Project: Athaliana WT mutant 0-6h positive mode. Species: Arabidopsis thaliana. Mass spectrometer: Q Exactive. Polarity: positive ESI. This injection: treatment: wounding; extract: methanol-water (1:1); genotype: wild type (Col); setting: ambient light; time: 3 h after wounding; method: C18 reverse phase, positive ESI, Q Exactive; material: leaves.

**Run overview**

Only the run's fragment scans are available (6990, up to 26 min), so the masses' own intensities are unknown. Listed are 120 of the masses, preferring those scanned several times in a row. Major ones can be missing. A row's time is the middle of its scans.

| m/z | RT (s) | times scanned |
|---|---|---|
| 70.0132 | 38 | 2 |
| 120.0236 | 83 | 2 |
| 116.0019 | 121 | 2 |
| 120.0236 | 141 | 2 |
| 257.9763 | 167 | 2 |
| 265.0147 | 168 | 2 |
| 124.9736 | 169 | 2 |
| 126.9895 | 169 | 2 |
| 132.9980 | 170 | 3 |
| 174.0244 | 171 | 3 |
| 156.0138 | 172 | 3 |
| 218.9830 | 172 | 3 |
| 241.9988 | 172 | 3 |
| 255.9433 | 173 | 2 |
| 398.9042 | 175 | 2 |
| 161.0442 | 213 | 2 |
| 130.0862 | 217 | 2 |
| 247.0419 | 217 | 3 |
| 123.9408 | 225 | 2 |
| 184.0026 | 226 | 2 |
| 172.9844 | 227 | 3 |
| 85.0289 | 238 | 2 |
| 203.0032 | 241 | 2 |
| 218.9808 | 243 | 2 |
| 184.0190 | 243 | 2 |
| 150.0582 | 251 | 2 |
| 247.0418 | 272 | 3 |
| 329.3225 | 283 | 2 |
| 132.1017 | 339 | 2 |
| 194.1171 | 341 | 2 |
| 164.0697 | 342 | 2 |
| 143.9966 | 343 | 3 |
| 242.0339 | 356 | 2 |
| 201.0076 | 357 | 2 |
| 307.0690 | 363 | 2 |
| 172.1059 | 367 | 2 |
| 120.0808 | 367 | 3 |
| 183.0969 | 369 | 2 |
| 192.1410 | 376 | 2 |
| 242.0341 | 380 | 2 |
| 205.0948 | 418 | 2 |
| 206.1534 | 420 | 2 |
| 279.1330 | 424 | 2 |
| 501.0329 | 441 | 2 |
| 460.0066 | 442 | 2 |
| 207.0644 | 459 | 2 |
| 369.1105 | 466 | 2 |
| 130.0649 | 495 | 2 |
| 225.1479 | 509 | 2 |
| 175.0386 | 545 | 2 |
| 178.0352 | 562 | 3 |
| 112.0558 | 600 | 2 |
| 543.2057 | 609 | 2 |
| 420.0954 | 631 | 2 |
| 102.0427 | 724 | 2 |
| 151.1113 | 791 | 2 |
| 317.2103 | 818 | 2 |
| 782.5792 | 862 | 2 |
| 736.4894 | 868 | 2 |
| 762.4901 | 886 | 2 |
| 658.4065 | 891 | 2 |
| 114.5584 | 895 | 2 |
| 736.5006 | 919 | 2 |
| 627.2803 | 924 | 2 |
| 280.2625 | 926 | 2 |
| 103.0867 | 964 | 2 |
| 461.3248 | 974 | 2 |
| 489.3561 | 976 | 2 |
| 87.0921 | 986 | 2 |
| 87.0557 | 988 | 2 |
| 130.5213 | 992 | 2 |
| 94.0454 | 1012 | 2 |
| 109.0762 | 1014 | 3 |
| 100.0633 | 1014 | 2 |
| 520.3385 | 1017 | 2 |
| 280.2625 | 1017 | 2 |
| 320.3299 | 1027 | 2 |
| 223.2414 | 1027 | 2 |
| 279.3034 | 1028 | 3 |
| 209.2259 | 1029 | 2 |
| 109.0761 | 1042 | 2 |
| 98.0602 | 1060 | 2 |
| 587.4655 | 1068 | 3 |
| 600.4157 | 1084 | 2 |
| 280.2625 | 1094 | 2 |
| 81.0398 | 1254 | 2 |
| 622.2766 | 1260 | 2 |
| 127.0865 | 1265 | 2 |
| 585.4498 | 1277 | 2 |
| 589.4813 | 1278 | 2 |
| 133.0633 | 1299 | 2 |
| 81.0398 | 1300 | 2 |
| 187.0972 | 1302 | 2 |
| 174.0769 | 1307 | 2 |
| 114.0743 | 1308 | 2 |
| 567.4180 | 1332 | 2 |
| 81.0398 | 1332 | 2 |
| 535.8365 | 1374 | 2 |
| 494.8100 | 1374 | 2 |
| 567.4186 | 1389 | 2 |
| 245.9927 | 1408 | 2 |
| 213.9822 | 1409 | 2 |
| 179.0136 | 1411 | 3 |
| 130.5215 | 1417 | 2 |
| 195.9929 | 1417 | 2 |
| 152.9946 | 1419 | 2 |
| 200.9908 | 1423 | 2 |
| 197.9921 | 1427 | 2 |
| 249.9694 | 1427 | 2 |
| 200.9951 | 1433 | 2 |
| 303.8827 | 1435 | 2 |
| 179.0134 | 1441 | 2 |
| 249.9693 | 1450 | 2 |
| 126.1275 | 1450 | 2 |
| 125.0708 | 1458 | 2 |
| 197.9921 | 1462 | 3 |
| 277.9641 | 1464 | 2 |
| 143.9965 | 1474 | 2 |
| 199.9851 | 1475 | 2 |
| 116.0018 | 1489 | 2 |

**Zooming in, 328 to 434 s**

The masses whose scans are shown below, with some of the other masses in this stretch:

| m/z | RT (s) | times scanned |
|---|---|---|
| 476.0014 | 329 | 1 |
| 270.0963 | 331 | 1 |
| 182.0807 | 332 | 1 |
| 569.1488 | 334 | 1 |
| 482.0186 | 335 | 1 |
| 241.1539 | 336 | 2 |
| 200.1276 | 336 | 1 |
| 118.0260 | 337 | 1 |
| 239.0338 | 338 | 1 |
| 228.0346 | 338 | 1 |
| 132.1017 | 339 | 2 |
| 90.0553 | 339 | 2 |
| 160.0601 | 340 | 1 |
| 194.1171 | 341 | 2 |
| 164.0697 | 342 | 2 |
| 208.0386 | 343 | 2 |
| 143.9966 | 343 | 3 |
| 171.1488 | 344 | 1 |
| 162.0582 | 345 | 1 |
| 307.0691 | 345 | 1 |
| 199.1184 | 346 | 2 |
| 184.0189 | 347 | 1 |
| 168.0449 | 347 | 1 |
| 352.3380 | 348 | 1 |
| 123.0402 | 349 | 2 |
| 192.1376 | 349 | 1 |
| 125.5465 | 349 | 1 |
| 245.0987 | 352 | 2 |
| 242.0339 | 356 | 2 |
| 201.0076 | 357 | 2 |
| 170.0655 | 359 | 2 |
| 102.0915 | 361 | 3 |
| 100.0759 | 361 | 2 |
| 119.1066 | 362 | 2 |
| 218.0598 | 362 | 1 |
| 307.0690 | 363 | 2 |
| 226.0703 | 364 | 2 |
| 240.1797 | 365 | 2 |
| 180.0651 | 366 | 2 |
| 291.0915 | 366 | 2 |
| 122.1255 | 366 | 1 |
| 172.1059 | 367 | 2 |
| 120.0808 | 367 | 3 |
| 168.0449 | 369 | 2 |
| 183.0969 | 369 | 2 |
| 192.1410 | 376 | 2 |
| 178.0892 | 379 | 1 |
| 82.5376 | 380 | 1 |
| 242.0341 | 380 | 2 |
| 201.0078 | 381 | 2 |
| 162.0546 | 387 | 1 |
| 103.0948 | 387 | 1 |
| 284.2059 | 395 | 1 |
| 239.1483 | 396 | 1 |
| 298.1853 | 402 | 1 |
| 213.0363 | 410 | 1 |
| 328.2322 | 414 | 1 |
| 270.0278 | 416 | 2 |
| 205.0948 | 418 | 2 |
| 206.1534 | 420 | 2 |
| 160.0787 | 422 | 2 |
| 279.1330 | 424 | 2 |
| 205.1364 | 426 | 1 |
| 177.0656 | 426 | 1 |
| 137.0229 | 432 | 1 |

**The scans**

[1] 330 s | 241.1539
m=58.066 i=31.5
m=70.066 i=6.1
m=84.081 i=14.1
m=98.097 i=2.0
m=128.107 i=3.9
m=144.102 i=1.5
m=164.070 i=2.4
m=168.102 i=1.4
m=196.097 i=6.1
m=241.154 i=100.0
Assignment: Ion formula C12H21N2O3+; adduct and structure open. Confidence 1.00. Likely class: Carboxylic acids and derivatives.
Peaks:
- 241.154 C12H21N2O3+ precursor
- 196.097 C10H14NO3+ (loss of C2H7N)
- 168.102 C9H14NO2+ (loss of C3H7NO)
- 164.070 C9H10NO2+
- 144.102 C7H14NO2+ (loss of C5H7NO)
- 128.107 C7H14NO+ (loss of C5H7NO2)
- 98.097 C6H12N+ (loss of C6H9NO3)
- 84.081 C5H10N+ (loss of C7H11NO3)
- 70.066 C4H8N+ (loss of C8H13NO3)
- 58.066 C3H8N+ (loss of C9H13NO3)

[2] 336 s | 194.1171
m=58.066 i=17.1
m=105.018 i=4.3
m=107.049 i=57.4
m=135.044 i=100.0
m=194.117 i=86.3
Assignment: Ion formula C11H16NO2+; adduct and structure open. Confidence 1.00.
Candidates for C11H16NO2 [M]+, with the chance of each:
- (4-carboxyphenyl)methyl-trimethylazanium, C[N+](C)(C)Cc1ccc(C(=O)O)cc1 (0.13)
- C[N+](C)(C)CC(=O)c1ccc(O)cc1 (in silico) (0.05)
- something else (0.82)
Peaks:
- 194.117 C11H16NO2+ precursor
- 135.044 C8H7O2+ (loss of C3H9N)
- 107.049 C7H7O+ (loss of C4H9NO)
- 58.066 C3H8N+ (loss of C8H8O2)

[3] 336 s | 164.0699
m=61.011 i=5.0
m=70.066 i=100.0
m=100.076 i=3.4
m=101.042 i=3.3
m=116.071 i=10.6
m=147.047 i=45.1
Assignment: Best ion formula, uncertain: C9H10NO2+.

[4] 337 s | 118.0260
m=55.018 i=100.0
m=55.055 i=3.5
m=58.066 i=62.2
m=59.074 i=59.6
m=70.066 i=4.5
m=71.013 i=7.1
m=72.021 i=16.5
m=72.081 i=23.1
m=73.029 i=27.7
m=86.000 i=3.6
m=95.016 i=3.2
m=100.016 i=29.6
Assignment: Mass differences fit H2O to 100.016, CH2O2 to 72.021. Small ions: 73.029 C3H5O2+, 71.013 C3H3O2+, 55.018 C3H3O+. No formula scored well. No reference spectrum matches.

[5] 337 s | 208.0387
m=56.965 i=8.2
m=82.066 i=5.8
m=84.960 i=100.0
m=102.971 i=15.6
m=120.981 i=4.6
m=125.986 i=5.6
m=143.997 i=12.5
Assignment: Likely inorganic or metal-containing ion. Confidence 0.80.

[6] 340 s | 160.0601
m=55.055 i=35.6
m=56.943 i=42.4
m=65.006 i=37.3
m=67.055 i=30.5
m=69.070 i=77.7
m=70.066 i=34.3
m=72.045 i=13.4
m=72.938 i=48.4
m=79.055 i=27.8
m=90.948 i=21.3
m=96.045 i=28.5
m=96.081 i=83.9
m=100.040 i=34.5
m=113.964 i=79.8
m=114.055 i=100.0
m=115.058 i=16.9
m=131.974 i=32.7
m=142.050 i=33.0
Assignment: C6H10NO4+; most likely C6H9NO4 as [M+H]+. No structure assigned.

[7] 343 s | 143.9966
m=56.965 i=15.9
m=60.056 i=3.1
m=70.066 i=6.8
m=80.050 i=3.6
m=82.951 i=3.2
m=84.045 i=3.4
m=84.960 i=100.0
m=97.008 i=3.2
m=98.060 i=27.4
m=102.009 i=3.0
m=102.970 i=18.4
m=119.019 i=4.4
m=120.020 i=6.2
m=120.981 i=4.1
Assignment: Likely inorganic or metal-containing ion. A better scan would help confirm this. Confidence 0.78.

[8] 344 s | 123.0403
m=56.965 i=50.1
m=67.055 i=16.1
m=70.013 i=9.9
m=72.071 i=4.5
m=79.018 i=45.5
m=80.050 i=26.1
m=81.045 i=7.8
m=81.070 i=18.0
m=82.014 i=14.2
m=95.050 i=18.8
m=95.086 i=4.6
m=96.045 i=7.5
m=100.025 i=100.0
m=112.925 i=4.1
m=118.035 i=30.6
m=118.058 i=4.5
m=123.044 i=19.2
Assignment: Probably not a sample metabolite as such: magnesium adduct ion, MgC4H7N2O+. A better scan would help confirm this. Confidence 0.90.

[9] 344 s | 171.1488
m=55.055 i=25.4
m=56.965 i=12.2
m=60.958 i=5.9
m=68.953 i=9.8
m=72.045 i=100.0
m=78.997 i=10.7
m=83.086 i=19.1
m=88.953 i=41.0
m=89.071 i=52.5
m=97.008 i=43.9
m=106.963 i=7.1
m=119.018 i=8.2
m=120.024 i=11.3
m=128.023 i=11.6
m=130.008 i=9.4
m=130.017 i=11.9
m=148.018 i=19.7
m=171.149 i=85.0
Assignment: C9H19N2O+; most likely C9H18N2O as [M+H]+. No structure assigned. Confidence 0.82.
Candidates for C9H18N2O [M+H]+, with the chance of each:
- 3-Cyclohexyl-1,1-dimethylurea, CN(C)C(=O)NC1CCCCC1 (0.49)
- something else (0.51)
Peaks:
- 171.149 C9H19N2O+ precursor
- 89.071 C3H9N2O+ (loss of C6H10)
- 83.086 C6H11+ (loss of C3H8N2O)
- 72.045 C3H6NO+ (loss of C6H13N)
- 55.055 C4H7+ (loss of C5H12N2O)

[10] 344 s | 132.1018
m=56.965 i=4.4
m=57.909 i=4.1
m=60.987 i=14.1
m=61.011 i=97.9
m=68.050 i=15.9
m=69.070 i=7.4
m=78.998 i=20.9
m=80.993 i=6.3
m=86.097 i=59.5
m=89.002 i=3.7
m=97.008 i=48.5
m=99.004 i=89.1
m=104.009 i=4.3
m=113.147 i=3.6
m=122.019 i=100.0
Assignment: C6H14NO2+; most likely C6H13NO2 as [M+H]+. No structure assigned. Some main peaks are unassigned, so the spectrum may be mixed.

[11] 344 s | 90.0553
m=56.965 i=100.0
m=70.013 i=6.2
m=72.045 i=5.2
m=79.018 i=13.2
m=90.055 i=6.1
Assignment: Best ion formula, uncertain: C3H8NO2+. Some main peaks are unassigned, so the spectrum may be mixed.

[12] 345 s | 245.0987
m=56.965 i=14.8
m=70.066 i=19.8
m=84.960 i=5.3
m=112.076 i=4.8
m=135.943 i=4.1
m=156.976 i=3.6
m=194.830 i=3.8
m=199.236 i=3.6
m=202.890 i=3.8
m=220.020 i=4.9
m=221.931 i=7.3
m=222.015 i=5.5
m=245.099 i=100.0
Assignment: No formula scored well. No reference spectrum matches.

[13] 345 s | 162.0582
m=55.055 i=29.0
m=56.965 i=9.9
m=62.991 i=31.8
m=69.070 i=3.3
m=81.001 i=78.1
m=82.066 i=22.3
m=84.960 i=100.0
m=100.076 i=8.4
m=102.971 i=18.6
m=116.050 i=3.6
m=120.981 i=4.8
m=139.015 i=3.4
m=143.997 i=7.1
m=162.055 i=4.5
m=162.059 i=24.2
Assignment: C6H12NO2S+; most likely C6H11NO2S as [M+H]+. No structure assigned. Confidence 0.99. Likely class: Sulfonyls.
Candidates for C6H11NO2S [M+H]+, with the chance of each:
- 5-methylsulfonylpentanenitrile, CS(=O)(=O)CCCCC#N (0.13)
- something else (0.87)
Peaks:
- 162.059 C6H12NO2S+ precursor
- 100.076 C5H10NO+ (loss of CH2OS)
- 82.066 C5H8N+ (loss of CH4O2S)
- 81.001 CH5O2S+ (loss of C5H7N)
- 62.991 CH3OS+ (loss of C5H9NO)
- 55.055 C4H7+ (loss of C2H5NO2S)

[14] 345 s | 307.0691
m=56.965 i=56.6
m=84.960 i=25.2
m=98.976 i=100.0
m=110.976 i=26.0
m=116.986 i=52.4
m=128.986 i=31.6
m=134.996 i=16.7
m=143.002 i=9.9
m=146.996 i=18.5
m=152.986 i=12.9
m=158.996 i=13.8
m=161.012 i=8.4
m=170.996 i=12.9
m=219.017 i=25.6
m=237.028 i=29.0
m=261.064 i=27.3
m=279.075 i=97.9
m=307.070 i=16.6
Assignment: Probably not a sample metabolite as such: calcium adduct ion, CaC10H19O8+. Confidence 0.93.

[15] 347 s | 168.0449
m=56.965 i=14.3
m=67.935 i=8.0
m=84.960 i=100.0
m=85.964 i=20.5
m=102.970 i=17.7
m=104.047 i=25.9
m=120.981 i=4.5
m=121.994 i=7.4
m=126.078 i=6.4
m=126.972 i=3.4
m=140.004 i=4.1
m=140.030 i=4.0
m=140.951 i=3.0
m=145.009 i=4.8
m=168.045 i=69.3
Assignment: Best ion formula, uncertain: C6H11NNaOS+. Confidence 0.67.
Candidates for C6H11NOS [M+Na]+, with the chance of each:
- 5-methylsulfinylpentyl nitrile, C[S+]([O-])CCCCC#N (0.42)
- something else (0.58)
Peaks:
- 168.045 C6H11NNaOS+ precursor
- 104.047 C5H7NNa+ (loss of CH4OS)

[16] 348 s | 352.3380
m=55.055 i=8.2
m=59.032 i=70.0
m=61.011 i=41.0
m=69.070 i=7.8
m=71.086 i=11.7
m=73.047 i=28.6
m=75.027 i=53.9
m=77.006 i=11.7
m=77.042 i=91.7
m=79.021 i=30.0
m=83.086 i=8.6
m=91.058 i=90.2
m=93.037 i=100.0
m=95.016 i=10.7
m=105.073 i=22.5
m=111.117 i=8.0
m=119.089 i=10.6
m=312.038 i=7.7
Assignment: Small ions: 111.117 C8H15+, 83.086 C6H11+, 71.086 C5H11+, 69.070 C5H9+, 55.055 C4H7+. No formula scored well. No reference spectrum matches.

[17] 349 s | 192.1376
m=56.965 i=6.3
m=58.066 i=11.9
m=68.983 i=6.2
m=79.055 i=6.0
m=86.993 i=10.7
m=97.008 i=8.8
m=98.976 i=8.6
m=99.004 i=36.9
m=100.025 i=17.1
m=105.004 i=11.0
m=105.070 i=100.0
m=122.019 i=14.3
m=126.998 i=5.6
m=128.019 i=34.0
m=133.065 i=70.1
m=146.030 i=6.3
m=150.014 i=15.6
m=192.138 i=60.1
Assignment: C12H18NO+; most likely C12H17NO as [M+H]+. No structure assigned. Confidence 0.82.
Peaks:
- 192.138 C12H18NO+ precursor
- 133.065 C9H9O+ (loss of C3H9N)
- 105.070 C8H9+ (loss of C4H9NO)
- 79.055 C6H7+ (loss of C6H11NO)
- 58.066 C3H8N+ (loss of C9H10O)

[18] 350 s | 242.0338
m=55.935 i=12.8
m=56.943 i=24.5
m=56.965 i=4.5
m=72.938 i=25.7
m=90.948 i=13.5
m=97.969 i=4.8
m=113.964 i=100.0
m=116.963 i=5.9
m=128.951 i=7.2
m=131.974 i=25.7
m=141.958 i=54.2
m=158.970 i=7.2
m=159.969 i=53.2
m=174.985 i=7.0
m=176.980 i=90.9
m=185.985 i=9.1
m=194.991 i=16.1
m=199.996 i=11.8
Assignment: Likely inorganic or metal-containing ion. Confidence 0.80.

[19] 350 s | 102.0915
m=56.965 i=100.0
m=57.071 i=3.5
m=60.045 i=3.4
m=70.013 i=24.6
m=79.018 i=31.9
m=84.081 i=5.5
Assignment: Best ion formula, uncertain: C5H12NO+. This ion alone may not settle the call. Some main peaks are unassigned, so the spectrum may be mixed.

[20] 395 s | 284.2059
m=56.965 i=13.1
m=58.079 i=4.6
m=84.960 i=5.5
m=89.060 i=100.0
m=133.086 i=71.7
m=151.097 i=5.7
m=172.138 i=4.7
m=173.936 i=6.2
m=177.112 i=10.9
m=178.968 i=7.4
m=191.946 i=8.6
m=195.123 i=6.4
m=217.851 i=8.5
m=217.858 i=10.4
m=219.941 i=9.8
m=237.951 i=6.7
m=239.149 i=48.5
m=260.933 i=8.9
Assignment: Best ion formula, uncertain: C12H30NO6+. This spectrum alone may not be enough to confirm it. Confidence 0.68.
Peaks:
- 239.149 C10H23O6+ (loss of C2H7N)
- 195.123 C8H19O5+ (loss of C4H11NO)
- 151.097 C6H15O4+ (loss of C6H15NO2)
- 133.086 C6H13O3+
- 89.060 C4H9O2+

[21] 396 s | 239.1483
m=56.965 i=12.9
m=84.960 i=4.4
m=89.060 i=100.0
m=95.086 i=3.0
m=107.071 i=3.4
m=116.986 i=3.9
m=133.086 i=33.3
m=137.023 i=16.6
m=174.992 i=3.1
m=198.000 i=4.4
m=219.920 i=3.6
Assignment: [M+H]+ of C10H22O6; a weak lead is pentaethylene glycol, OCCOCCOCCOCCOCCO or something close to it. Confidence 0.63. Likely class: Organooxygen compounds.
Candidates for C10H22O6 [M+H]+, with the chance of each:
- pentaethylene glycol, OCCOCCOCCOCCOCCO (0.43)
- something else (0.57)
Peaks:
- 133.086 C6H13O3+ (loss of C4H10O3)
- 89.060 C4H9O2+ (loss of C6H14O4)

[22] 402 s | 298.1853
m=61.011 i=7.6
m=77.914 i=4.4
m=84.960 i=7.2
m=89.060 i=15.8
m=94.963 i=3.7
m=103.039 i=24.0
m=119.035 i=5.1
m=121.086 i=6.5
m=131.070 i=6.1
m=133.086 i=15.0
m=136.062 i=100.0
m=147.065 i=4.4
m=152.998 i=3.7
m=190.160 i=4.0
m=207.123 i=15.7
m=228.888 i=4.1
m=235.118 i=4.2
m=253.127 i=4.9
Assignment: Mass differences fit C3H9NO2 to 207.123. Small ions: 133.086 C6H13O3+, 121.086 C5H13O3+, 89.060 C4H9O2+. Possible markers: 89.060 (polyethylene glycol unit). No formula scored well. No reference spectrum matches.

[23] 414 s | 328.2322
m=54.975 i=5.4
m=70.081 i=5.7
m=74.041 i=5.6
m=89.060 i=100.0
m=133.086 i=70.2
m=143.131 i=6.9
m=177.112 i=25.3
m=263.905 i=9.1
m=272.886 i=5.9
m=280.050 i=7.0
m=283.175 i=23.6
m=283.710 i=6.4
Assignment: Tentatively CCOCCOCCOCCOCCOCCOCCO (C14H30O7, [M+NH4]+). Confidence 0.60. Likely class: Organooxygen compounds.
Candidates for C14H30O7 [M+NH4]+, with the chance of each:
- CCOCCOCCOCCOCCOCCOCCO (0.60)
- something else (0.40)
Peaks:
- 283.175 C12H27O7+ (loss of C2H7N)
- 177.112 C8H17O4+
- 133.086 C6H13O3+
- 89.060 C4H9O2+

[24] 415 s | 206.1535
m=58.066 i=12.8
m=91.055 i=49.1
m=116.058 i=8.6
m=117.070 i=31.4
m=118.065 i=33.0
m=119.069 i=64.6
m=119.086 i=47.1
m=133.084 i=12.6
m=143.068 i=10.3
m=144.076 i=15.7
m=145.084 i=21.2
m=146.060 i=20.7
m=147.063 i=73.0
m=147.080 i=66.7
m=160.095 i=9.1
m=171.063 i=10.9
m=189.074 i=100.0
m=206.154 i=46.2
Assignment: Best ion formula, uncertain: C13H20NO+. Some main peaks are unassigned, so the spectrum may be mixed.

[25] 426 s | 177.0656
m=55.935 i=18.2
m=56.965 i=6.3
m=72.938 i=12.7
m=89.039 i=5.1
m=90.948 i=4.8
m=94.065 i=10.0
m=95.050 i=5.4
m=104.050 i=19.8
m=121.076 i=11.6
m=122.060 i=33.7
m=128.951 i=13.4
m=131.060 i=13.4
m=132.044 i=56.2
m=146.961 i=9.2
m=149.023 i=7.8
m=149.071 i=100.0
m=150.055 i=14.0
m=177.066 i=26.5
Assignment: Ion formula C9H9N2O2+; adduct and structure open. Confidence 1.00.
Peaks:
- 177.066 C9H9N2O2+ precursor
- 150.055 C8H8NO2+ (loss of HCN)
- 149.071 C8H9N2O+ (loss of CO)
- 132.044 C8H6NO+ (loss of CH3NO)
- 131.060 C8H7N2+ (loss of CH2O2)
- 122.060 C7H8NO+ (loss of C2HNO)
- 121.076 C7H9N2+ (loss of C2O2)
- 104.050 C7H6N+ (loss of C2H3NO2)
- 95.050 C6H7O+ (loss of C3H2N2O)
- 94.065 C6H8N+ (loss of C3HNO2)
- 89.039 C7H5+ (loss of C2H4N2O2)

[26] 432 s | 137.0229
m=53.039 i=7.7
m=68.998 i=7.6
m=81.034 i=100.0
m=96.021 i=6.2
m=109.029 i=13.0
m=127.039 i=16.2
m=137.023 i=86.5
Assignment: Ion formula C7H5O3+; adduct and structure open. Possibly formed in the source. Confidence 1.00.
Peaks:
- 137.023 C7H5O3+ precursor
- 109.029 C6H5O2+ (loss of CO)
- 81.034 C5H5O+ (loss of C2O2)
- 68.998 C3HO2+ (loss of C4H4O)
- 53.039 C4H5+ (loss of C3O3)

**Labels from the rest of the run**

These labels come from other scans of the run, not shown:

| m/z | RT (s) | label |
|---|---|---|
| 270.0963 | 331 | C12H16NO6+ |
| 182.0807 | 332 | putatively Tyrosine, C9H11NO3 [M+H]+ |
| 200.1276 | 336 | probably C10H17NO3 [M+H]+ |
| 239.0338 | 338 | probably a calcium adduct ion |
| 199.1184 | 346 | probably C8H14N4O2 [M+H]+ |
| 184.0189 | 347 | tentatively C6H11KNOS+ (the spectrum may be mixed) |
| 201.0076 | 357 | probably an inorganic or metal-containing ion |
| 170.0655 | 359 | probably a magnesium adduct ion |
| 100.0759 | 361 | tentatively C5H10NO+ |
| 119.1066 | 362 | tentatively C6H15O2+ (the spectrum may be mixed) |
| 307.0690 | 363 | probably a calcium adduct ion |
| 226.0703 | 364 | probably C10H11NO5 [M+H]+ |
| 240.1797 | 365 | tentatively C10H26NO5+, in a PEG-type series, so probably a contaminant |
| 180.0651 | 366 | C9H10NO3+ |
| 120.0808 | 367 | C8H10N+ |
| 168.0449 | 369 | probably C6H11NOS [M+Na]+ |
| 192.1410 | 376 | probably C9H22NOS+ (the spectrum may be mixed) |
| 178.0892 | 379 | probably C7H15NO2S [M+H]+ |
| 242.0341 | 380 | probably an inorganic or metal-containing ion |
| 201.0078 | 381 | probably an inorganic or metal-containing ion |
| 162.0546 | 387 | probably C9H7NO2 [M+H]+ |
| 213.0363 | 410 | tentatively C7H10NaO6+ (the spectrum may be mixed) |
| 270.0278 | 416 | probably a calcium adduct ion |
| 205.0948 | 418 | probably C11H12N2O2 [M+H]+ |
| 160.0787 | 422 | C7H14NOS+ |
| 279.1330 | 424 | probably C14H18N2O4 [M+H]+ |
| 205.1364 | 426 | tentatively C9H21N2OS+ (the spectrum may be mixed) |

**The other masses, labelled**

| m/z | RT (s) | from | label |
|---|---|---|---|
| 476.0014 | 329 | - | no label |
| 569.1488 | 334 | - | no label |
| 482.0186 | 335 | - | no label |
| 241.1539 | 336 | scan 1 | C12H21N2O3+ |
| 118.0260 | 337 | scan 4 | no label |
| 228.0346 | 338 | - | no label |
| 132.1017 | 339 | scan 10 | probably C6H13NO2 [M+H]+ (the spectrum may be mixed) |
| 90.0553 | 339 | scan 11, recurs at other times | tentatively C3H8NO2+ (the spectrum may be mixed) (perhaps background, or a peak's tail) |
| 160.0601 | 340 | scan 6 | probably C6H9NO4 [M+H]+ |
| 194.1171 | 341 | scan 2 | C11H16NO2+ |
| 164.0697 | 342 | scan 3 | tentatively C9H10NO2+ |
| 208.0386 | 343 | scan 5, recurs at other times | probably an inorganic or metal-containing ion (perhaps background, or a peak's tail) |
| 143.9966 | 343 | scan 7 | probably an inorganic or metal-containing ion |
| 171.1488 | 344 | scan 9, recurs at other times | probably C9H18N2O [M+H]+ (perhaps background, or a peak's tail) |
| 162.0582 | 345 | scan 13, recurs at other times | probably C6H11NO2S [M+H]+ (perhaps background, or a peak's tail) |
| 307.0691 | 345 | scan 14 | probably a calcium adduct ion |
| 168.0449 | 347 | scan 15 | tentatively C6H11NNaOS+ |
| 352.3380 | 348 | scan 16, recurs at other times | no label (perhaps background, or a peak's tail) |
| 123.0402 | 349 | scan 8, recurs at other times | probably a magnesium adduct ion (perhaps background, or a peak's tail) |
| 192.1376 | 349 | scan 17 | probably C12H17NO [M+H]+ |
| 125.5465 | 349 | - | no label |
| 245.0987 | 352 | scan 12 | no label |
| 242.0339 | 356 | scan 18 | probably an inorganic or metal-containing ion |
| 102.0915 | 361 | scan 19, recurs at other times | tentatively C5H12NO+ (the spectrum may be mixed) (perhaps background, or a peak's tail) |
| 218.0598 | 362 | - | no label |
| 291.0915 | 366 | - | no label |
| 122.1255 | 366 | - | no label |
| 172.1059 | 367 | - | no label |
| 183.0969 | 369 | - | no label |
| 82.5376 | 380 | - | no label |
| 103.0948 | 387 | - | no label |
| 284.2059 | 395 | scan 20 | tentatively C12H30NO6+, in a PEG-type series, so probably a contaminant |
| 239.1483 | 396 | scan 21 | tentatively pentaethylene glycol or an isomer, C10H22O6 [M+H]+, usually a lab contaminant |
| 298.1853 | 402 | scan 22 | no label |
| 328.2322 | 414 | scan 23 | tentatively CCOCCOCCOCCOCCOCCOCCO, C14H30O7 [M+NH4]+, usually a lab contaminant |
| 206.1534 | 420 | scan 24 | tentatively C13H20NO+ (the spectrum may be mixed) |
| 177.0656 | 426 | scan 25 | C9H9N2O2+ |
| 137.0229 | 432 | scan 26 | C7H5O3+ |